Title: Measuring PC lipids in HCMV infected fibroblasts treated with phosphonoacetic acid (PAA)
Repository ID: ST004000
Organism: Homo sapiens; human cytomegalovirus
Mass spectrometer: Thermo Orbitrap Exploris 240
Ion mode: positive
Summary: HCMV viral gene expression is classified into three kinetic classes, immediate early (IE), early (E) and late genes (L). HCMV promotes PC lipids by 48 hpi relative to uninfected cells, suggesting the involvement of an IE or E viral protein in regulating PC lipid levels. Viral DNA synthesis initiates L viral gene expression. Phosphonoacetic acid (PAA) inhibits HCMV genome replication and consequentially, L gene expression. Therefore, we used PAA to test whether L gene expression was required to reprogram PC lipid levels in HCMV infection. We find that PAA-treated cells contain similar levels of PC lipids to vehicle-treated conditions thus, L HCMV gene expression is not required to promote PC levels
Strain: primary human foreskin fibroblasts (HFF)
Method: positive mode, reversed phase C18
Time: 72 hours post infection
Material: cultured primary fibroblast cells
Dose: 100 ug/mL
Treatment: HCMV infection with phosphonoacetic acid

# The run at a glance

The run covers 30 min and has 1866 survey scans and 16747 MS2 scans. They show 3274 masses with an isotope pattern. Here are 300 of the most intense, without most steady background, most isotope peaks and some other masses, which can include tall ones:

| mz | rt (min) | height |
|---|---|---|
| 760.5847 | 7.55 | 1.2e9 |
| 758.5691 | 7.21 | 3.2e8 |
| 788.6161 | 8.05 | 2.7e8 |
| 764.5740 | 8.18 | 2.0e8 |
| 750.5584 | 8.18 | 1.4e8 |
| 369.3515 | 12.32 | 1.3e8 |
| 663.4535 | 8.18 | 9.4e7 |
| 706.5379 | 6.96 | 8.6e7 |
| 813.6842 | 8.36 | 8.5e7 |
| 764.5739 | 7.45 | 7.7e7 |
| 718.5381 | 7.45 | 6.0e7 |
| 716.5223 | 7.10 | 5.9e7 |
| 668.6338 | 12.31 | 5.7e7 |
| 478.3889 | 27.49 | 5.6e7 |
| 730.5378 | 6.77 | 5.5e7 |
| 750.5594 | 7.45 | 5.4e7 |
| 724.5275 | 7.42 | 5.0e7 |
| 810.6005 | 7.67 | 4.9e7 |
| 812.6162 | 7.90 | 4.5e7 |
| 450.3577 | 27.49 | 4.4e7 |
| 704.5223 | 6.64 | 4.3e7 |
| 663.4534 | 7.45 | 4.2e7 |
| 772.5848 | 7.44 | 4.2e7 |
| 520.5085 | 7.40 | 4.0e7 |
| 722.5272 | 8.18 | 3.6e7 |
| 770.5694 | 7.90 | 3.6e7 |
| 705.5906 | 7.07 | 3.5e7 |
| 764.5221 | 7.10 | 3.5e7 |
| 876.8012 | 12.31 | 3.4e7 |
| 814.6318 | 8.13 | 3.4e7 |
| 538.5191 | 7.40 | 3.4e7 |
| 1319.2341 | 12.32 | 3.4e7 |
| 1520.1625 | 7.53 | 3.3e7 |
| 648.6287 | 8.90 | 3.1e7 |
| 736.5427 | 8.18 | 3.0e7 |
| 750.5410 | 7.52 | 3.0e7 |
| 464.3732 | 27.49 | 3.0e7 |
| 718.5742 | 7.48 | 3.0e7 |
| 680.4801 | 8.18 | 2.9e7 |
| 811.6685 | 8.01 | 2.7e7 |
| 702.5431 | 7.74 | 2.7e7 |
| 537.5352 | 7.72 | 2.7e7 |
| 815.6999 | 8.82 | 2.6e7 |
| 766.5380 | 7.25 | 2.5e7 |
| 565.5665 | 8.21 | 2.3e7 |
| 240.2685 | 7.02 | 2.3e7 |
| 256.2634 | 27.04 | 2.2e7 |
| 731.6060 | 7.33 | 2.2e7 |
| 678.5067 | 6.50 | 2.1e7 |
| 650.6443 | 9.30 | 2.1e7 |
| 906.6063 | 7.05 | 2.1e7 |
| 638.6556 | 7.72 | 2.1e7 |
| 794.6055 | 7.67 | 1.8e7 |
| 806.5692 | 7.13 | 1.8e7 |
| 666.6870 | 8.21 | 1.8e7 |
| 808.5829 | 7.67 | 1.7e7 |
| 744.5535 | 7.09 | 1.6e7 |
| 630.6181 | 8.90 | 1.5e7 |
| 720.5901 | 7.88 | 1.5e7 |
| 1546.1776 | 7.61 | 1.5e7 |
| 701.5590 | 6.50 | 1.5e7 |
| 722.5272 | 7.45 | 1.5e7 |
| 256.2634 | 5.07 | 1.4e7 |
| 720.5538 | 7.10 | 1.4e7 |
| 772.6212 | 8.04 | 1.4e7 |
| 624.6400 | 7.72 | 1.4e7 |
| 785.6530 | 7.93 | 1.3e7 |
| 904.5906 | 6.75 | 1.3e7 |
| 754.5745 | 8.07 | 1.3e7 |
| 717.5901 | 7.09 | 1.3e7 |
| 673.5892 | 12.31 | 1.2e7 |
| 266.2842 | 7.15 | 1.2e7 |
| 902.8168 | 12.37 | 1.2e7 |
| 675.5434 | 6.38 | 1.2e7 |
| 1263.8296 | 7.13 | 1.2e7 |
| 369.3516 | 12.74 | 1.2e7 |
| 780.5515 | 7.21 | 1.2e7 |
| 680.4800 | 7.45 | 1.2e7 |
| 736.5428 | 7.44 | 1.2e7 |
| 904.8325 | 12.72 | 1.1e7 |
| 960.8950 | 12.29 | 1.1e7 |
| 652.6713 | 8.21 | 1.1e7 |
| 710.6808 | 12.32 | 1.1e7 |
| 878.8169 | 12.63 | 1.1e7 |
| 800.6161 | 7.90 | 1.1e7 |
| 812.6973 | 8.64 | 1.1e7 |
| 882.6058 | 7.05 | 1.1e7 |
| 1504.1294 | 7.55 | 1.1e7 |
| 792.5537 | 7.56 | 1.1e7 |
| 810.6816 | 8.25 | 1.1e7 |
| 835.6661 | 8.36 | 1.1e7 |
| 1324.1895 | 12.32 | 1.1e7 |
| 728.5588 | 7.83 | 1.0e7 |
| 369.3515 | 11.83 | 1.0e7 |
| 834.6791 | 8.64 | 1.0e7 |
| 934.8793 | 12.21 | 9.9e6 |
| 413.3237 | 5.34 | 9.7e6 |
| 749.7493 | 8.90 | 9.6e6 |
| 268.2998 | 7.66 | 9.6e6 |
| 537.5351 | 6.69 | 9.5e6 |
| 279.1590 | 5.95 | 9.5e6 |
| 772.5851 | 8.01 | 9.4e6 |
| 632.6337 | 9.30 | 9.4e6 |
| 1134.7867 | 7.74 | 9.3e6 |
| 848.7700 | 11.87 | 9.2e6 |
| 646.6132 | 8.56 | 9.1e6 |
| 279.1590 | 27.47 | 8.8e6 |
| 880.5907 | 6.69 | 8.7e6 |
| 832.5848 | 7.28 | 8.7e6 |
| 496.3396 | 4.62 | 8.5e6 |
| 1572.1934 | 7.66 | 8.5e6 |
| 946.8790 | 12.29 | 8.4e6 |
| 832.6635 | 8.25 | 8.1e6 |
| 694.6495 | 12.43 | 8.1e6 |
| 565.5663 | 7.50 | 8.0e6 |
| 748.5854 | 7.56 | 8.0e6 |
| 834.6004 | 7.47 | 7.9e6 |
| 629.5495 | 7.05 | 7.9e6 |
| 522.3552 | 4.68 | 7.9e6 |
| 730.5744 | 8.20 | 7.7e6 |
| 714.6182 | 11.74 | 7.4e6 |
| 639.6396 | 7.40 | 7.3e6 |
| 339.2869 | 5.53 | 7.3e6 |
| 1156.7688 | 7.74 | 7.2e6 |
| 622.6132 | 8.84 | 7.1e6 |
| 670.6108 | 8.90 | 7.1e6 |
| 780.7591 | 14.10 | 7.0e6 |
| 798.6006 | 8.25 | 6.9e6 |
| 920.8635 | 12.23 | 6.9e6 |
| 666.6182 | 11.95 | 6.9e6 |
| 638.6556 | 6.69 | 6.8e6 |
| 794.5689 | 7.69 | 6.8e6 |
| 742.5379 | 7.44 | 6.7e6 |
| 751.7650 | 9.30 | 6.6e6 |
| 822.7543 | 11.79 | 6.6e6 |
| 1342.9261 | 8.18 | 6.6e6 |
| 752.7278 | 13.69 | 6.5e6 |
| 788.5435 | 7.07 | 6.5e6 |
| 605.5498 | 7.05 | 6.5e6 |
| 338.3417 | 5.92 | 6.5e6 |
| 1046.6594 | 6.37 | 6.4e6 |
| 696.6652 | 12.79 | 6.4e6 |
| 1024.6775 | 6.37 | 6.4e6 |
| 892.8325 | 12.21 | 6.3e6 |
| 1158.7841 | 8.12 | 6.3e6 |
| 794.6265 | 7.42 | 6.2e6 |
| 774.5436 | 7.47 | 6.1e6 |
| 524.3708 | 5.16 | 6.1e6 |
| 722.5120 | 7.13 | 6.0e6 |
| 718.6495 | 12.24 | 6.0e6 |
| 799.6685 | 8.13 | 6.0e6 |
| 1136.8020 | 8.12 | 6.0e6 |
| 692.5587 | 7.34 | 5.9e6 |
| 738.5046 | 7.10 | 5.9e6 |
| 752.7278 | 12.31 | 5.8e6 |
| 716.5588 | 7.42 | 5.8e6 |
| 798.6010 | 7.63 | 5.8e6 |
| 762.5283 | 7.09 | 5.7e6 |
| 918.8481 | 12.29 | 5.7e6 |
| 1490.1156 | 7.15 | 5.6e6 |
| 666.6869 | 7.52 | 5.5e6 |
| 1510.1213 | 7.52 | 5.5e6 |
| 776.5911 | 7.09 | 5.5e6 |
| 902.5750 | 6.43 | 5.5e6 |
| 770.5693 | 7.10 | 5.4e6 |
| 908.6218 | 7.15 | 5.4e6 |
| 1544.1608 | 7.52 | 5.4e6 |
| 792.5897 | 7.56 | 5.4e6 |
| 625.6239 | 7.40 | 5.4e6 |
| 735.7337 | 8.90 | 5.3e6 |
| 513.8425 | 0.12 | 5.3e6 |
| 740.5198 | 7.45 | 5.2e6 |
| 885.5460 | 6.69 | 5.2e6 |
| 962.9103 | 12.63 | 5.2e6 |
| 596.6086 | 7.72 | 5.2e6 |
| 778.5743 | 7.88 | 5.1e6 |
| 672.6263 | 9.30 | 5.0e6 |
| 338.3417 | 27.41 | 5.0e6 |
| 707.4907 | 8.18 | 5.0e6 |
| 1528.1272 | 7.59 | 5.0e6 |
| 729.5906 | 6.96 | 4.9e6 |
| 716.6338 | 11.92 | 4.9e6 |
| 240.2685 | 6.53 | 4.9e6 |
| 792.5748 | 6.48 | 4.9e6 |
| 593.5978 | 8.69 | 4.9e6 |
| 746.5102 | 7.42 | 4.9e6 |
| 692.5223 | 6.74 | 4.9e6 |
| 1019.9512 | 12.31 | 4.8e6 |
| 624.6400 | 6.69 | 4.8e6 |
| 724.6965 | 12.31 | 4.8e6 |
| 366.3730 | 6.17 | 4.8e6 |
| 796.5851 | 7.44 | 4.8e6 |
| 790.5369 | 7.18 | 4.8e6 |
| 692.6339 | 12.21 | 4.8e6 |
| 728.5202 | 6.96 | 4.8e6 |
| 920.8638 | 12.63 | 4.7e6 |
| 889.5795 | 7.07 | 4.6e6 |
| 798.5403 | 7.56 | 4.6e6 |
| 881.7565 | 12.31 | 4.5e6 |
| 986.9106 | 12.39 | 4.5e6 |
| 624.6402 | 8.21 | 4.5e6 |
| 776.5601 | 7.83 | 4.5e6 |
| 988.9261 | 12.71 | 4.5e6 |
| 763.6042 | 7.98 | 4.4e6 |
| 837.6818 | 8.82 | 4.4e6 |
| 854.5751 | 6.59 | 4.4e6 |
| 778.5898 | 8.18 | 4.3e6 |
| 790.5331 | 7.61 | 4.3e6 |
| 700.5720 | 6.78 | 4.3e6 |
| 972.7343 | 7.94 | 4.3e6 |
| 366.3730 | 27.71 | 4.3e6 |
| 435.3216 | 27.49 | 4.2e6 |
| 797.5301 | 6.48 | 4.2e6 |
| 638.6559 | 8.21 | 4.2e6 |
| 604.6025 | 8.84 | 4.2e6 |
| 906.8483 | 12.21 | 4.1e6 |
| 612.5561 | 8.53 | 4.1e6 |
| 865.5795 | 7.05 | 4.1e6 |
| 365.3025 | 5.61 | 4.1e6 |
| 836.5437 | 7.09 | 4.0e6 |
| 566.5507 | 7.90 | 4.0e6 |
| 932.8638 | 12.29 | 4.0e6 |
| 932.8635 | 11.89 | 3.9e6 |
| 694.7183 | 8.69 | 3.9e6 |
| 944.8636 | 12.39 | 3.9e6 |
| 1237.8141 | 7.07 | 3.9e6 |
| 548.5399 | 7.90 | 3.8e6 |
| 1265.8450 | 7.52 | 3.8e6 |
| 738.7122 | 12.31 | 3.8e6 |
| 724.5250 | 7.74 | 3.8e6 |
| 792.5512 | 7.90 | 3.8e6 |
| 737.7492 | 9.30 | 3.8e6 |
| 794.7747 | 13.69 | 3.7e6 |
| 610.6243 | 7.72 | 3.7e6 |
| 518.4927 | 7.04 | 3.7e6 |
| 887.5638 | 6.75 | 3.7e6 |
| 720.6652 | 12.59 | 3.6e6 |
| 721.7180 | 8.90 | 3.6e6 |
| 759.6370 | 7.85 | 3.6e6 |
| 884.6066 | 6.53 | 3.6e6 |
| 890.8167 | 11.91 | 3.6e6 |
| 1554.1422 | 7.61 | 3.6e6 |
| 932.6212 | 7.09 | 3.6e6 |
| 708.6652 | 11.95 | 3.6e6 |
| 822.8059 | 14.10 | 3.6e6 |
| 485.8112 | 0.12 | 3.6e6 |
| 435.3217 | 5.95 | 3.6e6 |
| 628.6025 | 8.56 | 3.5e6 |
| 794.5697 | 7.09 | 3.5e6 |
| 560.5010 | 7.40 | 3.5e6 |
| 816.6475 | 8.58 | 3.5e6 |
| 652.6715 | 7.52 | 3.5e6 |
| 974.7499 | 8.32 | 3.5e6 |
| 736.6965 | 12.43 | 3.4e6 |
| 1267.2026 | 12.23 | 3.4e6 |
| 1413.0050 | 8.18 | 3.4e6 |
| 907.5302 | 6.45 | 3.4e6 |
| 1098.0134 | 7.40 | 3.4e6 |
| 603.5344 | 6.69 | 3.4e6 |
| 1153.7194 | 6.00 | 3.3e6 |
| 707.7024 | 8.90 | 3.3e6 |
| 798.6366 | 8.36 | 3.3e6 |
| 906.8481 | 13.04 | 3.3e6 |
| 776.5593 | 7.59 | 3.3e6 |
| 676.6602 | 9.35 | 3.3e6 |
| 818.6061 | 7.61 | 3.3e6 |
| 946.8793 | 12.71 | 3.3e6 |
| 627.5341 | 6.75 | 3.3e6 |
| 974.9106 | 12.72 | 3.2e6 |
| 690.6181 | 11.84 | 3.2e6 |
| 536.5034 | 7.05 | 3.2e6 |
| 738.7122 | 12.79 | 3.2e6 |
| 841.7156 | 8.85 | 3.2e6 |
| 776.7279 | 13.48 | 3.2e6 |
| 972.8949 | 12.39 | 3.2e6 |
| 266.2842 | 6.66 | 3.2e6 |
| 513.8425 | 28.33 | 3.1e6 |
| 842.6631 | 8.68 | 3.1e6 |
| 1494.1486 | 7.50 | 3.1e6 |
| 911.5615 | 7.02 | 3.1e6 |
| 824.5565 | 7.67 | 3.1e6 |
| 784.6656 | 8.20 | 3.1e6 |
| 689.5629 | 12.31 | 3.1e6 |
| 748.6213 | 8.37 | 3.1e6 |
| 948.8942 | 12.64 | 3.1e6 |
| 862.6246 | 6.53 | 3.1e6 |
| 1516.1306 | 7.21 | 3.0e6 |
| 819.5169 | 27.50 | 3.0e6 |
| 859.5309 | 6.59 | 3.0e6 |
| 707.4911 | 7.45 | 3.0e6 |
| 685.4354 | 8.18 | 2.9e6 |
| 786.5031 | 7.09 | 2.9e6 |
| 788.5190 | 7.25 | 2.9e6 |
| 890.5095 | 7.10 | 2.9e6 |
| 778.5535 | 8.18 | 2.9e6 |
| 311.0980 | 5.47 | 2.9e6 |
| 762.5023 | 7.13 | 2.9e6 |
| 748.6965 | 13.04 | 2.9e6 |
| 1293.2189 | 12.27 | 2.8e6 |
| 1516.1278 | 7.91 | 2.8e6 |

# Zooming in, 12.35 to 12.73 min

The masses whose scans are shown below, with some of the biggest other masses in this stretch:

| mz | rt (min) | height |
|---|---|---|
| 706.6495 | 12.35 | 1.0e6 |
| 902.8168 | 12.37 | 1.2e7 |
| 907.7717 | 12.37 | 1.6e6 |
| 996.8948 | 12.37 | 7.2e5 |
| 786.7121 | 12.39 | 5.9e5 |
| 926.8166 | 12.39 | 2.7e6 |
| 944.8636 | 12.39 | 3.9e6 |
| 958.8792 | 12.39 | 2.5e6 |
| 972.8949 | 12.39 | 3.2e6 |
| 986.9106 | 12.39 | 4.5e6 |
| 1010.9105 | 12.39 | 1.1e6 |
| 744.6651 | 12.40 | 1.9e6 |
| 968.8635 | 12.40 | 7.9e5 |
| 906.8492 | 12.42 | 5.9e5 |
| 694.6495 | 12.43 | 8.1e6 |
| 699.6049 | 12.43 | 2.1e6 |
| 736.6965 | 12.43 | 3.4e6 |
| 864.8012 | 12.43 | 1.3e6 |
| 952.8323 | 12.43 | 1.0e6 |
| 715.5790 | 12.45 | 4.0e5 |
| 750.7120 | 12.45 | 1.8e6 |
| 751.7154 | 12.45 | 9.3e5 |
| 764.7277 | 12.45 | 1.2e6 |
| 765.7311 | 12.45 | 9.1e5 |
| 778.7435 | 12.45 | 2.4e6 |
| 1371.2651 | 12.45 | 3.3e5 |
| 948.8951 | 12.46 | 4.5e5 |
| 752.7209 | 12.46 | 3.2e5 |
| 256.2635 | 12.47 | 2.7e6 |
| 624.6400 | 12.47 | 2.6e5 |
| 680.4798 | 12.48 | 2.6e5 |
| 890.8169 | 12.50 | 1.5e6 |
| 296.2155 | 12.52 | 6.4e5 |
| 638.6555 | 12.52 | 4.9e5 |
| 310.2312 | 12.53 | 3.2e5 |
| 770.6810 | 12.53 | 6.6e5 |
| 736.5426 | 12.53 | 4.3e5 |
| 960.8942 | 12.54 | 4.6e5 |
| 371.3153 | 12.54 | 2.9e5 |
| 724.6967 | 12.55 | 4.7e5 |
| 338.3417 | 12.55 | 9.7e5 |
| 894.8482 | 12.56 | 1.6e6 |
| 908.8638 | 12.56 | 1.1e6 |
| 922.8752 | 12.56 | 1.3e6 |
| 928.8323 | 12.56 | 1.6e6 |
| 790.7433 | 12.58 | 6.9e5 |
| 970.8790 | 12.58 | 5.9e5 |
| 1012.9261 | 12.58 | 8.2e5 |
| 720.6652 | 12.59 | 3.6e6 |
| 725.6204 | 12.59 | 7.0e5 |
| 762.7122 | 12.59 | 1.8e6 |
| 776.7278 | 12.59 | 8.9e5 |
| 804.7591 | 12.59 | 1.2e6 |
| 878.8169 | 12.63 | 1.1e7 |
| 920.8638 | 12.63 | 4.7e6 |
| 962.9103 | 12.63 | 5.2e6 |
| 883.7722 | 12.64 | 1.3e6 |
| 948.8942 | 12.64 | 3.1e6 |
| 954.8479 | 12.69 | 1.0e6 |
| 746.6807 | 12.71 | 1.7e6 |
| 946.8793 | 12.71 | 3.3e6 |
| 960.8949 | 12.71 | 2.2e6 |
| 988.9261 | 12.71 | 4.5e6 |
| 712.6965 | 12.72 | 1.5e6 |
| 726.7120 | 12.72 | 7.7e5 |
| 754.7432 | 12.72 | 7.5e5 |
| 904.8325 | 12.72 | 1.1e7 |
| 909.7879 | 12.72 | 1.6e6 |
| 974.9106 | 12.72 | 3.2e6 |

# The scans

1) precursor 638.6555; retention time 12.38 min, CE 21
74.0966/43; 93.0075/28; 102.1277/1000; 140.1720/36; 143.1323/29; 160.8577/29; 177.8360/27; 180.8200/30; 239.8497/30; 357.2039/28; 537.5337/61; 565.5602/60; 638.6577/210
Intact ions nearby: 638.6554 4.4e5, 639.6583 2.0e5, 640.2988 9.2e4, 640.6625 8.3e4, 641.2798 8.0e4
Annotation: Tentative formulas, best first: C40H84N3O2+, score 0.35.

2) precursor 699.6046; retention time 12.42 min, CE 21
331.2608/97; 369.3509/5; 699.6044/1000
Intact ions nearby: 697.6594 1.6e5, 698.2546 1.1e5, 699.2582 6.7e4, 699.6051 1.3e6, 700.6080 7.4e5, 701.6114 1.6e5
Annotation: [M+Na]+ of CE 20:2, C47H80O2.
Assigned peaks: 331.2608 C20H36NaO2+; 369.3509 C27H45+; 699.6044 C47H80NaO2+ precursor

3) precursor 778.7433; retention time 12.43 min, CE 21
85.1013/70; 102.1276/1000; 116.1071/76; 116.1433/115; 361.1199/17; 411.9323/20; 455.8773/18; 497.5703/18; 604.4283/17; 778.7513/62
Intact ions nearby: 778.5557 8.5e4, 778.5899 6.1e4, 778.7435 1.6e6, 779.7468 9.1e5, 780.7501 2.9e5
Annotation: Ion formula probably C53H96NO2+.
Assigned peaks: 85.1013 C6H13+; 778.7513 C53H96NO2+ precursor

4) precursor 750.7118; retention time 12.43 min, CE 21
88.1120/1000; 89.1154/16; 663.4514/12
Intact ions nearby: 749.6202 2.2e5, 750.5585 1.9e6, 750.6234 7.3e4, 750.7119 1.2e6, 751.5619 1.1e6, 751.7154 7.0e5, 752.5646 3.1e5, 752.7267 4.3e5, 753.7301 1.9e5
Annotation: Ion formula probably C51H92NO2+. Class: Steroids and steroid derivatives. The spectrum may be mixed.

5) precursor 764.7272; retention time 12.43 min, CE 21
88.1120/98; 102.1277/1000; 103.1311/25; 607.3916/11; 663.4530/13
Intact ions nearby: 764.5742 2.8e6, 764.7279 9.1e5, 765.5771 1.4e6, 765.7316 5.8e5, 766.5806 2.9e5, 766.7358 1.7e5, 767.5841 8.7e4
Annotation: Unassigned. The spectrum may be mixed.

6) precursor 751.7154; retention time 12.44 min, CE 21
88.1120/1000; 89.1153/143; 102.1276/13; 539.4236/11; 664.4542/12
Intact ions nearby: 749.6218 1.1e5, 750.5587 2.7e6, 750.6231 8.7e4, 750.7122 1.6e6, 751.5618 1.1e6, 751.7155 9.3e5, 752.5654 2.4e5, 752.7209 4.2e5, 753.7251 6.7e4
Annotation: Ion formula probably C51H92NO2+. Class: Steroids and steroid derivatives. What was isolated is the M+1 isotope of that ion. The spectrum may be mixed.

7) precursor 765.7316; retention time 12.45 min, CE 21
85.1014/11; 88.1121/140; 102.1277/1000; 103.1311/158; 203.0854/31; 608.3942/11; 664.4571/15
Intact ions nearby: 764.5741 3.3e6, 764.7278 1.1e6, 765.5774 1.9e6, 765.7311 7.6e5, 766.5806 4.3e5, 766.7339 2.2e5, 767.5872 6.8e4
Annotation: No confident match or formula. The spectrum may be mixed.

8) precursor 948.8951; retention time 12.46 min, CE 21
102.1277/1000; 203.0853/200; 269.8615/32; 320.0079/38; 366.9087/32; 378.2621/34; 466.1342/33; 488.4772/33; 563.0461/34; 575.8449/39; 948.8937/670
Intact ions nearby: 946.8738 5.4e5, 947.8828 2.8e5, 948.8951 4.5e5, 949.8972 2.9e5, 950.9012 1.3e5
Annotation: Ion formula probably C60H118NO6+.

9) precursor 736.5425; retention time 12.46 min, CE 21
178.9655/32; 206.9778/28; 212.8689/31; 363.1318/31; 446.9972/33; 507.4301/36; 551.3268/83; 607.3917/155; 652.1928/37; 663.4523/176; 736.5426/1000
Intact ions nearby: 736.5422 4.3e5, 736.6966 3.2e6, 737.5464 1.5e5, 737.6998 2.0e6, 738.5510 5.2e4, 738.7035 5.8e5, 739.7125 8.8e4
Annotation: Ion formula probably C51H71NNaO+. A better scan would help confirm this. The spectrum may be mixed.
Assigned peaks: 551.3268 C39H44NaO+; 607.3917 C43H52NaO+; 663.4523 C47H60NaO+ (C4H11N lost); 736.5426 C51H71NNaO+ precursor

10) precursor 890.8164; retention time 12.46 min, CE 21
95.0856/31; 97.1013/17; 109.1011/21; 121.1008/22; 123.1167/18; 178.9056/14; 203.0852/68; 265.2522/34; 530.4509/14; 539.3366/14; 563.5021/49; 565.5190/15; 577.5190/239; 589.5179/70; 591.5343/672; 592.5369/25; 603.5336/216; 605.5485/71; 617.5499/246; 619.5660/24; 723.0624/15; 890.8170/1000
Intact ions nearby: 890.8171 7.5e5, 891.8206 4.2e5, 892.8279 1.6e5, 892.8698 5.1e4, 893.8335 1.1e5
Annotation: Level 3: TG 53:2 | C56H104O6 | [M+NH4]+.
Assigned peaks: 95.0856 C7H11+; 203.0852 C16H11+; 265.2522 C18H33O+; 563.5021 C36H67O4+; 577.5190 C37H69O4+; 589.5179 C38H69O4+; 591.5343 C38H71O4+; 603.5336 C39H71O4+; 605.5485 C39H73O4+; 617.5499 C40H73O4+; 890.8170 C56H108NO6+ precursor

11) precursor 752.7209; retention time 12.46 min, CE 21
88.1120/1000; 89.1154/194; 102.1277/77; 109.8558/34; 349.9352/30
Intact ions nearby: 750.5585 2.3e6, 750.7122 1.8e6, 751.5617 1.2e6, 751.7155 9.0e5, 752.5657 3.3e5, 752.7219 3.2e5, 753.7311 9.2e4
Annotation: Unknown. The spectrum may be mixed.

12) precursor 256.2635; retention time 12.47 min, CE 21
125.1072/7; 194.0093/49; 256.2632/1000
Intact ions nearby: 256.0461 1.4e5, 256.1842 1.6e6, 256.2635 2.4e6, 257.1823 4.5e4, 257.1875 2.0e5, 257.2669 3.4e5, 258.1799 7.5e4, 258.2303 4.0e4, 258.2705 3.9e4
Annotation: The ion is C16H34NO+. Possibly formed in the source.

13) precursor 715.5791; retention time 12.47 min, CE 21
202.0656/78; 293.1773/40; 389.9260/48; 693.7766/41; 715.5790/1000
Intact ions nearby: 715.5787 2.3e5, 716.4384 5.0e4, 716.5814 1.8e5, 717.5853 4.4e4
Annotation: Comes out with scan 2, and the two masses fit one molecule, C47H80O2, as [M+Na]+ there and [M+K]+ here. So this ion is probably C47H80KO2+.

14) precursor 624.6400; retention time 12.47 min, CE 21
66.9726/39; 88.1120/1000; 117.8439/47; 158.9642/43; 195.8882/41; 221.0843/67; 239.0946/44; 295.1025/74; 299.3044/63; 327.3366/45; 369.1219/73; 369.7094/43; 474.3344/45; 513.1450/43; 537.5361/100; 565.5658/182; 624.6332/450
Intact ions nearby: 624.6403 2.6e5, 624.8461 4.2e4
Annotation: Mass differences fit C3H9N to 565.5658. Tentative formulas, best first: C39H82N3O2+, score 0.14.

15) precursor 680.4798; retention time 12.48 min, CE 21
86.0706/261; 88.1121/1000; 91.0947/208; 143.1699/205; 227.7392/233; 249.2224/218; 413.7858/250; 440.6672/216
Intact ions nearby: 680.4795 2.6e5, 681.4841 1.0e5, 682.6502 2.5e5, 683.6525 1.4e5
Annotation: The ion is C42H67NO4P+. Another ion of the same compound would help confirm this.

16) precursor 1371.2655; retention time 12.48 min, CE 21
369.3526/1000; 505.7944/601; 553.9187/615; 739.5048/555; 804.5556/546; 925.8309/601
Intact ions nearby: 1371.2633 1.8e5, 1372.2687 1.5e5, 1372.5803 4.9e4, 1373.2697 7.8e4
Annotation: Ion formula probably C94H164NO4+. Another ion of the same compound would help confirm this. Some main peaks are unassigned, so the spectrum may be mixed.

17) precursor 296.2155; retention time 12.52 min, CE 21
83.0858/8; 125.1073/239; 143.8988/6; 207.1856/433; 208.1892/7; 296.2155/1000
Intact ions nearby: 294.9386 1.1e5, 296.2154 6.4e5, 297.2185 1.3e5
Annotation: Tentative formulas, best first: C16H30N3S+, score 0.79. If right, neutral C16H29N3S, [M+H]+. Assuming C16H30N3S+: assigned ions: 207.1856 C13H23N2+, 125.1073 C7H13N2+.

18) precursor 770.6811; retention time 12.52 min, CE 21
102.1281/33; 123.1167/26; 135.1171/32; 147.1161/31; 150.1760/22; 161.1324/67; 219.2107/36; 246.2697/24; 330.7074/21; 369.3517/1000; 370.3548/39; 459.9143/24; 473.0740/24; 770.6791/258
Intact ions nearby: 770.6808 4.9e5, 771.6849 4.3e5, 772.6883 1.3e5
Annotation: Tentatively the lipid CE 26:6 (C53H84O2, [M+NH4]+).
Assigned peaks: 161.1324 C12H17+; 369.3517 C27H45+; 770.6791 C53H88NO2+ precursor

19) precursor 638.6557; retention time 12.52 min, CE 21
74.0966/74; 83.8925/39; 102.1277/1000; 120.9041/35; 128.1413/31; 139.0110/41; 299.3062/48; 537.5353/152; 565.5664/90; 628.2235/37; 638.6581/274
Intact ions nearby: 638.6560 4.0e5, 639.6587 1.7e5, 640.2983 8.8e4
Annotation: Tentative formulas, best first: C40H84N3O2+, score 0.60. Assuming C40H84N3O2+: peaks explained: 565.5664 C36H73N2O2+, 537.5353 C34H69N2O2+, 299.3062 C18H39N2O+, 102.1277 C6H16N+, 74.0966 C4H12N+.

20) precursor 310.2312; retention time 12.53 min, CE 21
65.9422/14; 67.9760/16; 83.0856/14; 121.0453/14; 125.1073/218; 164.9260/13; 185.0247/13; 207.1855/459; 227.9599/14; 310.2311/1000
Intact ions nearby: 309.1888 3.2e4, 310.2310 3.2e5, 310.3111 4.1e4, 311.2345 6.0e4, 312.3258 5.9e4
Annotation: [M+H]+ of C17H31N3S; best candidate, uncertain: N,N'-dicyclohexylthiomorpholine-4-carboximidamide, C1CCC(N=C(NC2CCCCC2)N2CCSCC2)CC1.
Structure candidates for C17H31N3S [M+H]+, most likely first: N,N'-dicyclohexylthiomorpholine-4-carboximidamide, C1CCC(N=C(NC2CCCCC2)N2CCSCC2)CC1, p=0.57; other, p=0.43
Assigned peaks: 125.1073 C7H13N2+; 207.1855 C13H23N2+; 310.2311 C17H32N3S+ precursor

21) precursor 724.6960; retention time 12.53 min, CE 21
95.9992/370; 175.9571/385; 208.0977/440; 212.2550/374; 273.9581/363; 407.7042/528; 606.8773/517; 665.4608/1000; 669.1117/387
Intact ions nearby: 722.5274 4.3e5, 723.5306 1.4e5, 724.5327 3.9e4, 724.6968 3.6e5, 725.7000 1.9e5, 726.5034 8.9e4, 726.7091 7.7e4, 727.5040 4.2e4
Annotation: Ion formula probably C49H90NO2+. A better scan would help confirm this. Some main peaks are unassigned, so the spectrum may be mixed.

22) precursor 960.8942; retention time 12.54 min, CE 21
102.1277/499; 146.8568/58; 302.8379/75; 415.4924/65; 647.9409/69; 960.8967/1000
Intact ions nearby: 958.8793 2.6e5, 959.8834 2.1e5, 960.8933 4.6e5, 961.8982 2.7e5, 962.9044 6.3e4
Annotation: Ion formula probably C61H118NO6+. A better scan would help confirm this.

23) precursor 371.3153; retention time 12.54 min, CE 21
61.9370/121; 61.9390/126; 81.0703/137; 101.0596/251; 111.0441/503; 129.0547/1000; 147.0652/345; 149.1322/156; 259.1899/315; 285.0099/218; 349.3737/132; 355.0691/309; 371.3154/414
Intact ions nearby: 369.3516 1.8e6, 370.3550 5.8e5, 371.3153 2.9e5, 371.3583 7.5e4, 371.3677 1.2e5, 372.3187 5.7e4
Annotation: Likely Di(2-ethylhexyl) adipate, CCCCC(CC)COC(=O)CCCCC(=O)OCC(CC)CCCC (C22H42O4, [M+H]+). Class: Fatty Acyls.
Structure candidates for C22H42O4 [M+H]+, most likely first: Di(2-ethylhexyl) adipate, CCCCC(CC)COC(=O)CCCCC(=O)OCC(CC)CCCC, p=0.72; Dioctyl adipate, CCCCCCCCOC(=O)CCCCC(=O)OCCCCCCCC, p=0.07; other, p=0.21
Assigned peaks: 81.0703 C6H9+; 101.0596 C5H9O2+; 111.0441 C6H7O2+; 129.0547 C6H9O3+; 147.0652 C6H11O4+; 149.1322 C11H17+; 259.1899 C14H27O4+ (*OC(=O)CCCCC(=O)OCC(CC)CCCC); 371.3154 C22H43O4+ precursor

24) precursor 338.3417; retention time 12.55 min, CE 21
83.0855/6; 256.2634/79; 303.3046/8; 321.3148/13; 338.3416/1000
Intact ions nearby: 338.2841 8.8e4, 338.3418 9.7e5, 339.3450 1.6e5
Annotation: Likely formula C22H43NO ([M+H]+, ion C22H44NO+).
Structure candidates for C22H43NO [M+H]+, most likely first: N-cyclohexylhexadecanamide, CCCCCCCCCCCCCCCC(=O)NC1CCCCC1, p=0.11; other, p=0.89
Assigned peaks: 83.0855 C6H11+; 256.2634 C16H34NO+ (C6H10 lost); 303.3046 C22H39+ (H2O + NH3 lost); 321.3148 C22H41O+ (NH3 lost); 338.3416 C22H44NO+ precursor

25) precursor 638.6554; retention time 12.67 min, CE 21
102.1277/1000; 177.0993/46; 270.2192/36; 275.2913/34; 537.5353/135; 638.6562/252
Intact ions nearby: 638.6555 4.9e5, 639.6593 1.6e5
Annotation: Tentative formulas, best first: C40H84N3O2+, score 0.14.

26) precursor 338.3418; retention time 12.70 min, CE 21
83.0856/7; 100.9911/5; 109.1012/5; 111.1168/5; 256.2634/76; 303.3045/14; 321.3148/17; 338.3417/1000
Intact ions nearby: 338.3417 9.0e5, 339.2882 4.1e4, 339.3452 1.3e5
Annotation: Likely formula C22H43NO ([M+H]+, ion C22H44NO+).
Structure candidates for C22H43NO [M+H]+, most likely first: N-cyclohexylhexadecanamide, CCCCCCCCCCCCCCCC(=O)NC1CCCCC1, p=0.11; other, p=0.89
Assigned peaks: 83.0856 C6H11+; 109.1012 C8H13+; 111.1168 C8H15+; 256.2634 C16H34NO+ (C6H10 lost); 303.3045 C22H39+ (H2O + NH3 lost); 321.3148 C22H41O+ (NH3 lost); 338.3417 C22H44NO+ precursor

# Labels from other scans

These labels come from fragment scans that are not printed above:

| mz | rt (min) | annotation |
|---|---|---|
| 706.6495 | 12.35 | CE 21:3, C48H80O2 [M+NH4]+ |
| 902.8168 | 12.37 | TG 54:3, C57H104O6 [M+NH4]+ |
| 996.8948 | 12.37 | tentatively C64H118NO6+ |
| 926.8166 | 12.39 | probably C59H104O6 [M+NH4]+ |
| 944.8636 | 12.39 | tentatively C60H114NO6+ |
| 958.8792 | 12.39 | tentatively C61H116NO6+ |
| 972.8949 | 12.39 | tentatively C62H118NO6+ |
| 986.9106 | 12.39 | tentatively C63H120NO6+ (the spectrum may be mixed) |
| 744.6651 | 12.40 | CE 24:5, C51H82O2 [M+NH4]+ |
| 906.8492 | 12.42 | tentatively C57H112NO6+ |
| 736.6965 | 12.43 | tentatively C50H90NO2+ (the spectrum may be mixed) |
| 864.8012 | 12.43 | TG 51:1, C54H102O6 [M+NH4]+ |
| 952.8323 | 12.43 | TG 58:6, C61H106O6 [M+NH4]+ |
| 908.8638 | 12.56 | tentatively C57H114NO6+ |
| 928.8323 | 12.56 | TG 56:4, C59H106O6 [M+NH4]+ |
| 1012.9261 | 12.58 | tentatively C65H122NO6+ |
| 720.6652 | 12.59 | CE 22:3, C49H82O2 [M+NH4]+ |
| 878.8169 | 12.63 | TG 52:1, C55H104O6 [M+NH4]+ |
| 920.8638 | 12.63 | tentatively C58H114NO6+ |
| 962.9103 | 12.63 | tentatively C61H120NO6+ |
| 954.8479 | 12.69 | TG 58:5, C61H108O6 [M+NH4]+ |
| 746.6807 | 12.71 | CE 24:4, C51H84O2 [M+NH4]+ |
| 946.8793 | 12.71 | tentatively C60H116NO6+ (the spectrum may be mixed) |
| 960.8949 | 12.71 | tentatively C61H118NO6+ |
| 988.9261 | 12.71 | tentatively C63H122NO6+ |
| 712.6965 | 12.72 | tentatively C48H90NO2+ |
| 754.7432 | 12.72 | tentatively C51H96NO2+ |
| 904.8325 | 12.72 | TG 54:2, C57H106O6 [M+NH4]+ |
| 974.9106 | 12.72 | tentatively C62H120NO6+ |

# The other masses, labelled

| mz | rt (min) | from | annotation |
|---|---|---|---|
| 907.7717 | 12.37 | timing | probably [M+Na]+ of the molecule that gives 902.8168 (TG 54:3) |
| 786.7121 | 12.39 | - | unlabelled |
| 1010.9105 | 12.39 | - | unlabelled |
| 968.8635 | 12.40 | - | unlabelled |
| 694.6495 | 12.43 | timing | probably [M+NH4]+ of the molecule that gives 699.6049 (CE 20:2) |
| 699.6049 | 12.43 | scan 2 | CE 20:2, C47H80O2 [M+Na]+ |
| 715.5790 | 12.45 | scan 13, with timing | probably [M+K]+ of the molecule that gives 699.6049 (CE 20:2) |
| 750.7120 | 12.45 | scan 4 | tentatively C51H92NO2+ (the spectrum may be mixed) |
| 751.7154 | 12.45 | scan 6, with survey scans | probably an isotope peak of 750.7120 |
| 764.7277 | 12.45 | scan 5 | unlabelled |
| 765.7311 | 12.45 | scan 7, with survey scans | probably an isotope peak of 764.7277 |
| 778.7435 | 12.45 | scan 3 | tentatively C53H96NO2+ |
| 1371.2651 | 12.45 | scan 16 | tentatively C94H164NO4+ (the spectrum may be mixed) |
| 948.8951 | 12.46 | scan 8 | tentatively C60H118NO6+ |
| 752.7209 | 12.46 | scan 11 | unlabelled |
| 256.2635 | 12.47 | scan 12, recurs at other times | probably C16H34NO+ (perhaps background, or a peak's tail) |
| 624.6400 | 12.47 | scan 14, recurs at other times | unlabelled (perhaps background, or a peak's tail) |
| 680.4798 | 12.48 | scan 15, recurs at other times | probably C42H67NO4P+ (perhaps background, or a peak's tail) |
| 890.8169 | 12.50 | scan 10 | TG 53:2, C56H104O6 [M+NH4]+ |
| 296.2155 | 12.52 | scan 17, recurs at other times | unlabelled (perhaps background, or a peak's tail) |
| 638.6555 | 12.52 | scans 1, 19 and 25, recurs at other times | unlabelled (perhaps background, or a peak's tail) |
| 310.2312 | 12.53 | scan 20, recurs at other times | tentatively N,N'-dicyclohexylthiomorpholine-4-carboximidamide, C17H31N3S [M+H]+ (perhaps background, or a peak's tail) |
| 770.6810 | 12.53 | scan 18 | tentatively CE 26:6, C53H84O2 [M+NH4]+ |
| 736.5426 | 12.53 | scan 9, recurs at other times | tentatively C51H71NNaO+ (the spectrum may be mixed) (perhaps background, or a peak's tail) |
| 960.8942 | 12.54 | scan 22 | tentatively C61H118NO6+ |
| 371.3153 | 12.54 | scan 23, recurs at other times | likely Di(2-ethylhexyl) adipate, C22H42O4 [M+H]+, usually a lab contaminant (perhaps background, or a peak's tail) |
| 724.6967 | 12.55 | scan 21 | tentatively C49H90NO2+ (the spectrum may be mixed) |
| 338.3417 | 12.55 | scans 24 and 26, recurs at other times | probably C22H43NO [M+H]+ (perhaps background, or a peak's tail) |
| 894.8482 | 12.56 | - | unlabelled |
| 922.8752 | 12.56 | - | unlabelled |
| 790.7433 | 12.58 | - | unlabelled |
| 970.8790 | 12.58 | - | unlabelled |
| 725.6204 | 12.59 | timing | probably [M+Na]+ of the molecule that gives 720.6652 (CE 22:3) |
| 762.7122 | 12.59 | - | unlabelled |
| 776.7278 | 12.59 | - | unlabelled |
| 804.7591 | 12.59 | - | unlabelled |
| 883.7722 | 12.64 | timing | probably [M+Na]+ of the molecule that gives 878.8169 (TG 52:1) |
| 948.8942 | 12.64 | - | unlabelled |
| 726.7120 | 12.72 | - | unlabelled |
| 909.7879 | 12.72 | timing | probably [M+Na]+ of the molecule that gives 904.8325 (TG 54:2) |

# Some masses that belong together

- At 12.37 min, 2 masses probably come from one molecule, TG 54:3 (C57H104O6): 902.8168 [M+NH4]+ and 907.7717 [M+Na]+.
- At 12.43 min, 3 masses probably come from one molecule, CE 20:2 (C47H80O2): 699.6049 [M+Na]+, 694.6495 [M+NH4]+ and 715.5790 [M+K]+.
- At 12.59 min, 2 masses probably come from one molecule, CE 22:3 (C49H82O2): 720.6652 [M+NH4]+ and 725.6204 [M+Na]+.
- At 12.63 min, 2 masses probably come from one molecule, TG 52:1 (C55H104O6): 878.8169 [M+NH4]+ and 883.7722 [M+Na]+.
- At 12.72 min, 2 masses probably come from one molecule, TG 54:2 (C57H106O6): 904.8325 [M+NH4]+ and 909.7879 [M+Na]+.